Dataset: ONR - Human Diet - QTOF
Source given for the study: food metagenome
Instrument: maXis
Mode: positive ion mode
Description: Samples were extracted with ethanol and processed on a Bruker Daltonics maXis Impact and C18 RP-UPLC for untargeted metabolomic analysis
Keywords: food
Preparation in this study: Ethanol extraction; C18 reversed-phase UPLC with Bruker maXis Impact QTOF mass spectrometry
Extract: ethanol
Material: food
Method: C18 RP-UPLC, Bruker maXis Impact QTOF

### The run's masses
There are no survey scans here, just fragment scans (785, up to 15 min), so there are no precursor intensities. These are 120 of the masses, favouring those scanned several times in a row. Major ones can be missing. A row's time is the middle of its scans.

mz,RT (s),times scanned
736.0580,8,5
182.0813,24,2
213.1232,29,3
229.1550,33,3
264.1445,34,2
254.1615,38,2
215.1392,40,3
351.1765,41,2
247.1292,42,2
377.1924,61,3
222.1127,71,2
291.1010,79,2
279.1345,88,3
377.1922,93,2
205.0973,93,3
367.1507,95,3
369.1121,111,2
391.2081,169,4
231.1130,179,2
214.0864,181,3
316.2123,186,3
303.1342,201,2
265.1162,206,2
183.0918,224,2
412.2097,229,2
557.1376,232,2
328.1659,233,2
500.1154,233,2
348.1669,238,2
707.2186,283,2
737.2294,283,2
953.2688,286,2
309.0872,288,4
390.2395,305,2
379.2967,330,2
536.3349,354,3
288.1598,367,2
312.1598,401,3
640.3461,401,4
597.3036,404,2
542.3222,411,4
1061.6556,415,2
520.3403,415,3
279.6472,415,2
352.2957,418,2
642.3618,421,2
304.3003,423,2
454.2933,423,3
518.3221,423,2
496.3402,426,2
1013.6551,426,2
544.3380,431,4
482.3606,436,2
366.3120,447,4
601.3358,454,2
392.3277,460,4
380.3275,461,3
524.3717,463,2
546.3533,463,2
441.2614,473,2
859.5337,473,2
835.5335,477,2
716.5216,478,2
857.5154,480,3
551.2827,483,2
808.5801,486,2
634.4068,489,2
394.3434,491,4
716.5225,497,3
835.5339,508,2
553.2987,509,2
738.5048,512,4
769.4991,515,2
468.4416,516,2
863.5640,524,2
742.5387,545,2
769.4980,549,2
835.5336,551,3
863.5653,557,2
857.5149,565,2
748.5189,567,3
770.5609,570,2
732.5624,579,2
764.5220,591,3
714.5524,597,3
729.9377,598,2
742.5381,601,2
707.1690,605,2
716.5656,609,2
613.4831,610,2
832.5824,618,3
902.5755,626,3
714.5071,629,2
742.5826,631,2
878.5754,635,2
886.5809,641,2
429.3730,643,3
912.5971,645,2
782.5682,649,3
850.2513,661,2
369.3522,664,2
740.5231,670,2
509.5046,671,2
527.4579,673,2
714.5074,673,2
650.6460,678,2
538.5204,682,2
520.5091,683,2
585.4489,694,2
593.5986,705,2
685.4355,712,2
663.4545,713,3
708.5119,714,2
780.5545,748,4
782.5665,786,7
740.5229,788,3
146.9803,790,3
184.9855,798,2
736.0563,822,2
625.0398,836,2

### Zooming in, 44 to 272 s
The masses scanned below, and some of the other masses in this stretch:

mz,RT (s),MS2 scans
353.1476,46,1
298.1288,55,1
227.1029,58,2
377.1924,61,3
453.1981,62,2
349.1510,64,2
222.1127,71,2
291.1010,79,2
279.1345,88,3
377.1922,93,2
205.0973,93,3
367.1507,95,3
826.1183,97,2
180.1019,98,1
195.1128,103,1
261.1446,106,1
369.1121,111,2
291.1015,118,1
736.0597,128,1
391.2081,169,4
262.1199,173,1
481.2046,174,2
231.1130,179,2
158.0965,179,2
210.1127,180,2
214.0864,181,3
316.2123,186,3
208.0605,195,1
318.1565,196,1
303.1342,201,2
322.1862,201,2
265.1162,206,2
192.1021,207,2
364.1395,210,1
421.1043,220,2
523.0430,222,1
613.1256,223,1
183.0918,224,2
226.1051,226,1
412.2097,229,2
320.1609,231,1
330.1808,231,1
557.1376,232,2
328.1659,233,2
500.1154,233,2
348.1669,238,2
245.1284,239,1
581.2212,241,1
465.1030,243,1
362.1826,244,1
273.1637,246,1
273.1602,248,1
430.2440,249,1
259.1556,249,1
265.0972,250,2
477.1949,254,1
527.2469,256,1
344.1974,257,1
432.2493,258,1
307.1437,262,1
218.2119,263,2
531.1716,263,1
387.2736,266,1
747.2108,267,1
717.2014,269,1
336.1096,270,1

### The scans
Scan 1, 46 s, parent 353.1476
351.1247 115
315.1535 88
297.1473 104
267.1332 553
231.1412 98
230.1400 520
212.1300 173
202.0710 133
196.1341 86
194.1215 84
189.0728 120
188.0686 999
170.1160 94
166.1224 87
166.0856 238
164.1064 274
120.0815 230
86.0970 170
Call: [2M+Na]+ of C9H11NO2; best candidate, uncertain: Phenylalanine, NC(Cc1ccccc1)C(=O)O. Another ion of the same compound would help confirm this. (p = 0.67).
Peak formulas, by exact mass: 86.0970 C5H12N+ | 120.0815 C8H10N+ | 164.1064 C10H14NO+ | 166.0856 C9H12NO2+ | 166.1224 C10H16NO+ | 188.0686 C9H11NNaO2+ | 196.1341 C11H18NO2+ | 202.0710 C9H11N2NaO2+• | 230.1400 C12H19N2NaO+• | 297.1473 C17H22NaO3+ (CN2O lost)

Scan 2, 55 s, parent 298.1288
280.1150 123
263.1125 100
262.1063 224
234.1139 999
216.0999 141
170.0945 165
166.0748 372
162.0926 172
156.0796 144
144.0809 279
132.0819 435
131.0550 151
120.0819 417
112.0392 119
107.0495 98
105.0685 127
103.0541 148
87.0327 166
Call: Best ion formula, uncertain: C14H20NO6+. The call may need more than this one scan.

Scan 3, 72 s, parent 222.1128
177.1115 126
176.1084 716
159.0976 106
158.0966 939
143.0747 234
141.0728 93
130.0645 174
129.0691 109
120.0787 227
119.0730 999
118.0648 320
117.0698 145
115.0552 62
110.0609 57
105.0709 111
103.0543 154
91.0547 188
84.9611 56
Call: [M+H]+ of C12H15NO3; best candidate, uncertain: 2-(2-oxopropylamino)-3-phenylpropanoic acid, CC(=O)CNC(Cc1ccccc1)C(=O)O. (p = 0.62).
Ranked candidates for C12H15NO3 [M+H]+: 2-(2-oxopropylamino)-3-phenylpropanoic acid, CC(=O)CNC(Cc1ccccc1)C(=O)O (62%) | something else (38%)
Peak formulas, by exact mass: 91.0547 C7H7+ | 103.0543 C8H7+ | 105.0709 C8H9+ | 110.0609 C6H8NO+ | 115.0552 C9H7+ | 117.0698 C9H9+ | 118.0648 C8H8N+ | 119.0730 C8H9N+• | 129.0691 C10H9+ (C2H7NO3 lost) | 130.0645 C9H8N+ (C3H8O3 lost) | 158.0966 C11H12N+ (CH2O2 + H2O lost)

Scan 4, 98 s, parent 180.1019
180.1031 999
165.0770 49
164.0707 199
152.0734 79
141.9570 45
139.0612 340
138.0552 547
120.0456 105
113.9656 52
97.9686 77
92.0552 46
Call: Best ion formula, uncertain: C10H14NO2+. The call may need more than this one scan. (p = 0.81).
Peak formulas, by exact mass: 138.0552 C7H8NO2+ (C3H6 lost) | 164.0707 C9H10NO2+ (CH4 lost) | 180.1031 precursor

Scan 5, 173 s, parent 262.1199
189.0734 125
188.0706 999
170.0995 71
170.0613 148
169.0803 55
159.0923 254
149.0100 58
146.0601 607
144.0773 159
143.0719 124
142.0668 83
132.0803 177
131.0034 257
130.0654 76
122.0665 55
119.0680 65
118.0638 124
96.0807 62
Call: Tentatively Glycyl-tryptophan, NCC(=O)NC(Cc1c[nH]c2ccccc12)C(=O)O or a related isomer (C13H15N3O3, [M+H]+). (p = 0.69).
Peak formulas, by exact mass: 96.0807 C6H10N+ | 130.0654 C9H8N+ | 132.0803 C9H10N+ | 144.0773 C5H10N3O2+ | 146.0601 C9H8NO+ | 159.0923 C10H11N2+ | 188.0706 C11H10NO2+ (C2H6N2O lost)

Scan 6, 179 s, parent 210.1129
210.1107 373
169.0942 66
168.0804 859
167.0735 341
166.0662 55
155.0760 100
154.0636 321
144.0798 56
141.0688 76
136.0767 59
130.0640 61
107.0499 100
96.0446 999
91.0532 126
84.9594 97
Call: Best ion formula, uncertain: C11H16NO3+. Another ion of the same compound would help confirm this.

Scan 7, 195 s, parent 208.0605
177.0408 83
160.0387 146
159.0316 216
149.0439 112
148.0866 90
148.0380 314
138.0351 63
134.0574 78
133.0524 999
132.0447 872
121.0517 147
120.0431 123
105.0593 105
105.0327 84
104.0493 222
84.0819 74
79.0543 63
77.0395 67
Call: Best ion formula, uncertain: C10H10NO4+. Possibly formed in the source. (p = 0.50).
Peak formulas, by exact mass: 77.0395 C6H5+ | 79.0543 C6H7+ | 104.0493 C7H6N+ | 105.0327 C7H5O+ | 121.0517 C7H7NO+• | 132.0447 C8H6NO+ (C2H4O3 lost) | 133.0524 C8H7NO+• | 159.0316 C9H5NO2+• | 160.0387 C9H6NO2+ (CH4O2 lost)

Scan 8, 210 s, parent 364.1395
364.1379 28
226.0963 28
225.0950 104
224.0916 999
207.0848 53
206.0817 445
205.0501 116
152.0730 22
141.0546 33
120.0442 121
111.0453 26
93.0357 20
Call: Best ion formula, uncertain: C18H22NO7+. (p = 0.73).
Peak formulas, by exact mass: 120.0442 C7H6NO+ | 205.0501 C11H9O4+ | 206.0817 C11H12NO3+ | 224.0916 C11H14NO4+ | 364.1379 precursor

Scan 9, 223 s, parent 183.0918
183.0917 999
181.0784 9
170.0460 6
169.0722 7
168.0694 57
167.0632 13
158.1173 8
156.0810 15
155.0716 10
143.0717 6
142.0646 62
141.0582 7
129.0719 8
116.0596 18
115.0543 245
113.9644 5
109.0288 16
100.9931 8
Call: [M+H]+ of C12H10N2; best candidate, uncertain: Harman, Cc1nccc2c1[nH]c1ccccc12. The call may need more than this one scan. (p = 0.64).
Ranked candidates for C12H10N2 [M+H]+: Harman, Cc1nccc2c1[nH]c1ccccc12 (64%) | something else (36%)
Peak formulas, by exact mass: 115.0543 C9H7+ (C3H4N2 lost) | 142.0646 C10H8N+ (C2H3N lost) | 156.0810 C11H10N+ (HCN lost) | 168.0694 C11H8N2+• | 183.0917 precursor

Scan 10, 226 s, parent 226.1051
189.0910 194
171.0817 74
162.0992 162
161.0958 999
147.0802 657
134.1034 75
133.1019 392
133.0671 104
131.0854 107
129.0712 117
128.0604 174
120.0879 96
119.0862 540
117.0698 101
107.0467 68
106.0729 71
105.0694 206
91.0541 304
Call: The ion is C9H17NNaO4+. Another ion of the same compound would help confirm this. Some main peaks are unassigned, so the spectrum may be mixed.

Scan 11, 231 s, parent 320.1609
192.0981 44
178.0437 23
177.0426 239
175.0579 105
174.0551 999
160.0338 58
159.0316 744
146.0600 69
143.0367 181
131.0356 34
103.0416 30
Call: Level 4: C16H21N3O4 | [M+H]+.
Peak formulas, by exact mass: 143.0367 C9H5NO+• | 146.0600 C9H8NO+ | 159.0316 C9H5NO2+• | 174.0551 C10H8NO2+ | 177.0426 C9H7NO3+• | 192.0981 C6H14N3O4+

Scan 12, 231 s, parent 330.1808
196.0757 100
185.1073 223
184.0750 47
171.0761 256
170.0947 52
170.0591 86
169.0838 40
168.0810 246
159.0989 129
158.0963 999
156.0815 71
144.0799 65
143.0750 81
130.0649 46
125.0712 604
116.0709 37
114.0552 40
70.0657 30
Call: Ion C18H24N3O3+, likely [M+H]+ of C18H23N3O3; structure open. (p = 0.95).
Ranked candidates for C18H23N3O3 [M+H]+: CC1NC(C(=O)NC(C(=O)O)C(C)C)Cc2c1[nH]c1ccccc21 (in silico) (22%) | something else (78%)
Peak formulas, by exact mass: 114.0552 C5H8NO2+ | 125.0712 C6H9N2O+ | 130.0649 C9H8N+ | 156.0815 C11H10N+ | 158.0963 C11H12N+ | 168.0810 C12H10N+ | 171.0761 C7H11N2O3+ | 184.0750 C12H10NO+ | 185.1073 C12H13N2+ | 196.0757 C13H10NO+

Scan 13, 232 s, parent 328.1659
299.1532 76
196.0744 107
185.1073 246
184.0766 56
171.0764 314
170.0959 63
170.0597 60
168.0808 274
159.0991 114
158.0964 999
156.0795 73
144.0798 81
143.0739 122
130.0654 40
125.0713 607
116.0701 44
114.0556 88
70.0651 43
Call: Ion C18H22N3O3+, likely [M+H]+ of C18H21N3O3; structure open. (p = 1.00).
Ranked candidates for C18H21N3O3 [M+H]+: CC1NC(C(=O)N2CCCC2C(=O)O)Cc2c1[nH]c1ccccc21 (in silico) (17%) | something else (83%)
Peak formulas, by exact mass: 70.0651 C4H8N+ | 114.0556 C5H8NO2+ | 116.0701 C5H10NO2+ | 125.0713 C6H9N2O+ | 130.0654 C9H8N+ | 143.0739 C10H9N+• | 158.0964 C11H12N+ | 168.0808 C12H10N+ | 170.0597 C11H8NO+ | 170.0959 C12H12N+ | 171.0764 C7H11N2O3+ | 184.0766 C12H10NO+ | 185.1073 C12H13N2+

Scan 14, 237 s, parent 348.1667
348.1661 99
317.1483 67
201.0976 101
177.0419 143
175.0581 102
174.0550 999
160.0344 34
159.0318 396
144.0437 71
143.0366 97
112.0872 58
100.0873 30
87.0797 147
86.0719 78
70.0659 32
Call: Ion C16H22N5O4+, likely [M+H]+ of C16H21N5O4; structure open. (p = 0.99).
Peak formulas, by exact mass: 86.0719 C3H8N3+ | 87.0797 C5H11O+ | 112.0872 C5H10N3+ | 144.0437 C9H6NO+ | 159.0318 C9H5NO2+• | 174.0550 C10H8NO2+ | 177.0419 C9H7NO3+• | 201.0976 C7H13N4O3+ | 348.1661 precursor

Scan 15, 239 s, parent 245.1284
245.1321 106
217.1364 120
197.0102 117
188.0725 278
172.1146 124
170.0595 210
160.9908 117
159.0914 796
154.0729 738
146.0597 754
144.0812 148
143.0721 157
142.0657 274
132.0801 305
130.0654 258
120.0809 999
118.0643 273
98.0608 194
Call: Likely cyclo(L-Phe-D-Pro), O=C1NC(Cc2ccccc2)C(=O)N2CCCC12 or a close isomer (C14H16N2O2, [M+H]+). (p = 0.83).
Peak formulas, by exact mass: 98.0608 C5H8NO+ | 118.0643 C8H8N+ | 120.0809 C8H10N+ | 130.0654 C9H8N+ | 132.0801 C9H10N+ | 142.0657 C10H8N+ | 144.0812 C10H10N+ | 146.0597 C9H8NO+ (C5H9NO lost) | 154.0729 C7H10N2O2+• | 159.0914 C10H11N2+ (C4H6O2 lost) | 170.0595 C11H8NO+ (C3H9NO lost)

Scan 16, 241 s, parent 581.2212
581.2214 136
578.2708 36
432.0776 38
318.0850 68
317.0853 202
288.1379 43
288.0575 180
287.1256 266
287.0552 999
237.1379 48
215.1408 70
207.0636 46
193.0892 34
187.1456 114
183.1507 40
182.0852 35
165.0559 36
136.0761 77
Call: Best ion formula, uncertain: C26H38NaO13+. (p = 0.77).
Peak formulas, by exact mass: 207.0636 C9H12NaO4+ | 215.1408 C13H20NaO+ | 287.0552 C15H11O6+ | 287.1256 C15H20NaO4+ | 317.0853 C11H18NaO9+ | 581.2214 precursor

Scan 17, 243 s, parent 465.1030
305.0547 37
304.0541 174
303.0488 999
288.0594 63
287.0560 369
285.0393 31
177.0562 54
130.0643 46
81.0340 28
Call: The ion is C21H21O12+. This scan alone may not settle the call.

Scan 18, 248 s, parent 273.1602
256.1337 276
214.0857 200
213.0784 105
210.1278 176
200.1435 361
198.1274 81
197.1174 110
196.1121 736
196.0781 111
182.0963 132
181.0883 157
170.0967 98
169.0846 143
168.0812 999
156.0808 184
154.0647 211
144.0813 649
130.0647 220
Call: Ion C16H21N2O2+, likely [M+H]+ of C16H20N2O2; structure open. (p = 0.99).
Ranked candidates for C16H20N2O2 [M+H]+: CC(C)CC1NC(C(=O)O)Cc2c1[nH]c1ccccc21 (25%) | CCCCC1NC(C(=O)O)Cc2c1[nH]c1ccccc21 (6%) | CC(C)=CCc1[nH]c2ccccc2c1CC(N)C(=O)O (4%) | something else (65%)
Peak formulas, by exact mass: 130.0647 C9H8N+ | 144.0813 C10H10N+ | 154.0647 C11H8N+ | 156.0808 C11H10N+ | 168.0812 C12H10N+ | 170.0967 C12H12N+ | 181.0883 C13H11N+• | 182.0963 C13H12N+ (C3H9NO2 lost) | 196.1121 C14H14N+ (C2H7NO2 lost) | 198.1274 C14H16N+ (C2H5NO2 lost) | 200.1435 C14H18N+ (C2H3NO2 lost) | 210.1278 C15H16N+ (CH5NO2 lost) | 213.0784 C13H11NO2+• | 214.0857 C13H12NO2+ (C3H9N lost) | 256.1337 C16H18NO2+ (NH3 lost)

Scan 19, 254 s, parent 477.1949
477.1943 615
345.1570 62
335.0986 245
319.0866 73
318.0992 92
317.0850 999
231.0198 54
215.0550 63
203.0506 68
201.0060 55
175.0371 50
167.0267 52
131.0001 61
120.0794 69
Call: Ion C19H34NaO12+, likely [M+Na]+ of C19H34O12; structure open. (p = 0.94).
Peak formulas, by exact mass: 215.0550 C9H11O6+ | 317.0850 C11H18NaO9+ | 335.0986 C13H19O10+ | 477.1943 precursor

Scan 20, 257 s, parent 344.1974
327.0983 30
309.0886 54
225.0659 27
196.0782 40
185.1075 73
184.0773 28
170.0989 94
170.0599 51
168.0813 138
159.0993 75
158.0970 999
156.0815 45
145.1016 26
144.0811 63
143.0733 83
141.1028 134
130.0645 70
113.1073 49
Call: Ion C19H26N3O3+, likely [M+H]+ of C19H25N3O3; structure open. (p = 0.97).
Ranked candidates for C19H25N3O3 [M+H]+: CC(C)CC(NC(=O)C1Cc2c([nH]c3ccccc23)C(C)N1)C(=O)O (in silico) (8%) | CCC(C)C(NC(=O)C1Cc2c([nH]c3ccccc23)C(C)N1)C(=O)O (in silico) (5%) | something else (87%)
Peak formulas, by exact mass: 113.1073 C6H13N2+ | 130.0645 C9H8N+ | 141.1028 C7H13N2O+ | 144.0811 C10H10N+ | 156.0815 C11H10N+ | 158.0970 C11H12N+ | 168.0813 C12H10N+ | 170.0599 C11H8NO+ | 185.1075 C12H13N2+

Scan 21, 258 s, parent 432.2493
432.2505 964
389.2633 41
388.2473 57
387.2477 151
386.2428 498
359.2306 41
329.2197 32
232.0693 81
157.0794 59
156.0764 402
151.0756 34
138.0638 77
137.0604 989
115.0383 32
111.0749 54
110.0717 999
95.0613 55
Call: Ion C23H34N3O5+, likely [M+H]+ of C23H33N3O5; structure open. (p = 0.72).
Ranked candidates for C23H33N3O5 [M+H]+: COc1cc(CCCCCCCCCC(=O)NC(Cc2cnc[nH]2)C(=O)O)ccc1O (in silico) (6%) | O=C(CCCCCCCCCCc1ccc(O)c(O)c1)NC(Cc1cnc[nH]1)C(=O)O (in silico) (3%) | CCCCCC(CC(=O)CCc1ccc(O)c(OC)c1)n1cnc(CC(N)C(=O)O)c1 (in silico) (3%) | something else (88%)
Peak formulas, by exact mass: 95.0613 C5H7N2+ | 110.0717 C5H8N3+ | 137.0604 C8H9O2+ | 156.0764 C6H10N3O2+ | 432.2505 precursor

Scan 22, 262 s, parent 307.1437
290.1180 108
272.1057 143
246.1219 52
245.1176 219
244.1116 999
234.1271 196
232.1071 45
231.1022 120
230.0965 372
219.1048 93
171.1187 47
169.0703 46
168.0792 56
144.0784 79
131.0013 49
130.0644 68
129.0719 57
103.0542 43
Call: Mass differences fit NH3 to 290.1180, H2O + NH3 to 272.1057. Candidate ion formulas, none certain: C11H23N4O4S+ 0.47. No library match.

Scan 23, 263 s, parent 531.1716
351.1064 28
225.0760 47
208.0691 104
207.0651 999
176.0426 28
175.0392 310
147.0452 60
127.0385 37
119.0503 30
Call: The ion is C23H31O14+. (p = 1.00). Class: Cinnamic acids and derivatives.
Peak formulas, by exact mass: 147.0452 C9H7O2+ | 175.0392 C10H7O3+ | 207.0651 C11H11O4+ | 225.0760 C11H13O5+

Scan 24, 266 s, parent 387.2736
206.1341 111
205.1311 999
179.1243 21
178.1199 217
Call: The ion is C20H36N4NaO2+. (p = 0.98).
Peak formulas, by exact mass: 178.1199 C9H17NNaO+ | 205.1311 C10H18N2NaO+

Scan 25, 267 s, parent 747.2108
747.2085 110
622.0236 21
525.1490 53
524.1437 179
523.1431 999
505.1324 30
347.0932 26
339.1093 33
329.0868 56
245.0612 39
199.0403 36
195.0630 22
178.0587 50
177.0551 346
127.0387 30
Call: Ion C33H40NaO18+, likely [M+Na]+ of C33H40O18; structure open. (p = 0.99).
Ranked candidates for C33H40O18 [M+Na]+: 2-Feruloyl-1-sinapoylgentiobiose, COc1cc(C=CC(=O)OC2C(OC(=O)C=Cc3cc(OC)c(O)c(OC)c3)OC(COC3OC(CO)C(O)C(O)C3O)C(O)C2O)ccc1O (14%) | something else (86%)
Peak formulas, by exact mass: 177.0551 C10H9O3+ | 329.0868 C14H17O9+ | 523.1431 C22H28NaO13+ | 747.2085 precursor

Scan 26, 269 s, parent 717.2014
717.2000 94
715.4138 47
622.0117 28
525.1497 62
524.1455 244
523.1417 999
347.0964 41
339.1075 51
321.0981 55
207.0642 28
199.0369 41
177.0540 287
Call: 1,2-Diferuloylgentiobiose, COc1cc(C=CC(=O)OC2OC(COC3OC(CO)C(O)C(O)C3O)C(O)C(O)C2OC(=O)C=Cc2ccc(O)c(OC)c2)ccc1O or a close isomer (C32H38O17, [M+Na]+). (p = 0.92).
Peak formulas, by exact mass: 177.0540 C10H9O3+ | 199.0369 C10H8NaO3+ | 321.0981 C16H17O7+ | 339.1075 C16H19O8+ | 347.0964 C12H20NaO10+ | 523.1417 C22H28NaO13+ | 717.2000 precursor

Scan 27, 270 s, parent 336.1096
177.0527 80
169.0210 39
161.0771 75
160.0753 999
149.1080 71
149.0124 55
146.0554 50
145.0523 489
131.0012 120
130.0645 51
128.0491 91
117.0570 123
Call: Tentatively COn1cc(CC2(O)C(=O)OC3C(O)COC32O)c2ccccc21 or a related isomer (C16H17NO7, [M+H]+). (p = 0.52).
Peak formulas, by exact mass: 117.0570 C8H7N+• | 128.0491 C9H6N+ | 130.0645 C9H8N+ | 145.0523 C9H7NO+• | 160.0753 C10H10NO+

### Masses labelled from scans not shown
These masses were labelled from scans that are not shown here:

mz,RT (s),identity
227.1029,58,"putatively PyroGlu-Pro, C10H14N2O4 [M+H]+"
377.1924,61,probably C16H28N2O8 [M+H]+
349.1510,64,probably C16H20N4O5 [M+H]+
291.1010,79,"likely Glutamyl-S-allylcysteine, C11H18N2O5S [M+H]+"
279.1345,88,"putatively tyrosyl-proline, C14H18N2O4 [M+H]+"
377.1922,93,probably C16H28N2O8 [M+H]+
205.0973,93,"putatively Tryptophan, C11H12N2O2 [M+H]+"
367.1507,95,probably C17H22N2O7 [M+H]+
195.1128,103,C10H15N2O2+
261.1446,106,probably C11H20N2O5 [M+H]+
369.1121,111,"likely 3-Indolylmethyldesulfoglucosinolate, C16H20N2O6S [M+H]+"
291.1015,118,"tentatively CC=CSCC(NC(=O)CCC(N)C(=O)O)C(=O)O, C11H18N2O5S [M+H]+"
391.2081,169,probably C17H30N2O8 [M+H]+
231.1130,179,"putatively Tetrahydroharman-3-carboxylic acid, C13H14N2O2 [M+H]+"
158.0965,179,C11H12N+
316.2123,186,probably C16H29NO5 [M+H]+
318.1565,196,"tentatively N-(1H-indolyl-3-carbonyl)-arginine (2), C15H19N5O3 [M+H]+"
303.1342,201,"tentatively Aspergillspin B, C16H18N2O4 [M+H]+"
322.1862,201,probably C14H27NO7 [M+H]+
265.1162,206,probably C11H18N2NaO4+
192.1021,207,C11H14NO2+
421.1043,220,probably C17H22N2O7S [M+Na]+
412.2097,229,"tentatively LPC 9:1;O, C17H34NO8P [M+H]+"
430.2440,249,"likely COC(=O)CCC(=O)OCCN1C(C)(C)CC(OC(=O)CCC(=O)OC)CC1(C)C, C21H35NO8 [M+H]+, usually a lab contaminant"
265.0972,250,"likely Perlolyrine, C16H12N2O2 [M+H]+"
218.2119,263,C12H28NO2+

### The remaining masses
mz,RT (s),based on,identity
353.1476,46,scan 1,"tentatively Phenylalanine, C9H11NO2 [2M+Na]+"
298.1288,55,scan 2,tentatively C14H20NO6+
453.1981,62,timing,probably [2M+H]+ of the molecule that gives 227.1029 (putatively PyroGlu-Pro)
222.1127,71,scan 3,"tentatively 2-(2-oxopropylamino)-3-phenylpropanoic acid, C12H15NO3 [M+H]+"
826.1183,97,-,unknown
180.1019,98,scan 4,tentatively C10H14NO2+
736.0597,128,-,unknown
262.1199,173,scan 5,"tentatively Glycyl-tryptophan or an isomer, C13H15N3O3 [M+H]+"
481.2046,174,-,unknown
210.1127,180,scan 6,tentatively C11H16NO3+
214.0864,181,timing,probably [M+H-NH3]+ of the molecule that gives 231.1130 (putatively Tetrahydroharman-3-carboxylic acid)
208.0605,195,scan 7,tentatively C10H10NO4+
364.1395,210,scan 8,tentatively C18H22NO7+
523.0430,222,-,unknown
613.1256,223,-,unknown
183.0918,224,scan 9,"tentatively Harman, C12H10N2 [M+H]+"
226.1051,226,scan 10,probably C9H17NNaO4+ (the spectrum may be mixed)
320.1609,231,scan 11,probably C16H21N3O4 [M+H]+
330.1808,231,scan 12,probably C18H23N3O3 [M+H]+
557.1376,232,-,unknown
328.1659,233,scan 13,probably C18H21N3O3 [M+H]+
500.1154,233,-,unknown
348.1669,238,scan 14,probably C16H21N5O4 [M+H]+
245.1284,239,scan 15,"likely cyclo(L-Phe-D-Pro) or an isomer, C14H16N2O2 [M+H]+"
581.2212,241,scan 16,tentatively C26H38NaO13+
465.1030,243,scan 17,probably C21H21O12+
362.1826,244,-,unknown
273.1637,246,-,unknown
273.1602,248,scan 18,probably C16H20N2O2 [M+H]+
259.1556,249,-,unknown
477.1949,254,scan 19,probably C19H34O12 [M+Na]+
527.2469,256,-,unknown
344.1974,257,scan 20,probably C19H25N3O3 [M+H]+
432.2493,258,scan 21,probably C23H33N3O5 [M+H]+
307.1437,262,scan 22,unknown
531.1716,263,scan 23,C23H31O14+
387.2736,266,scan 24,C20H36N4NaO2+
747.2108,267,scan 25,probably C33H40O18 [M+Na]+
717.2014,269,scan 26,"1,2-Diferuloylgentiobiose or an isomer, C32H38O17 [M+Na]+"
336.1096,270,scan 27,"tentatively COn1cc(CC2(O)C(=O)OC3C(O)COC32O)c2ccccc21 or an isomer, C16H17NO7 [M+H]+"

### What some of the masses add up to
- At 58 s, 2 masses probably come from one molecule, putatively PyroGlu-Pro (C10H14N2O4): 227.1029 [M+H]+ and 453.1981 [2M+H]+.
- At 179 s, 2 masses probably come from one molecule, putatively Tetrahydroharman-3-carboxylic acid (C13H14N2O2): 231.1130 [M+H]+ and 214.0864 [M+H-NH3]+.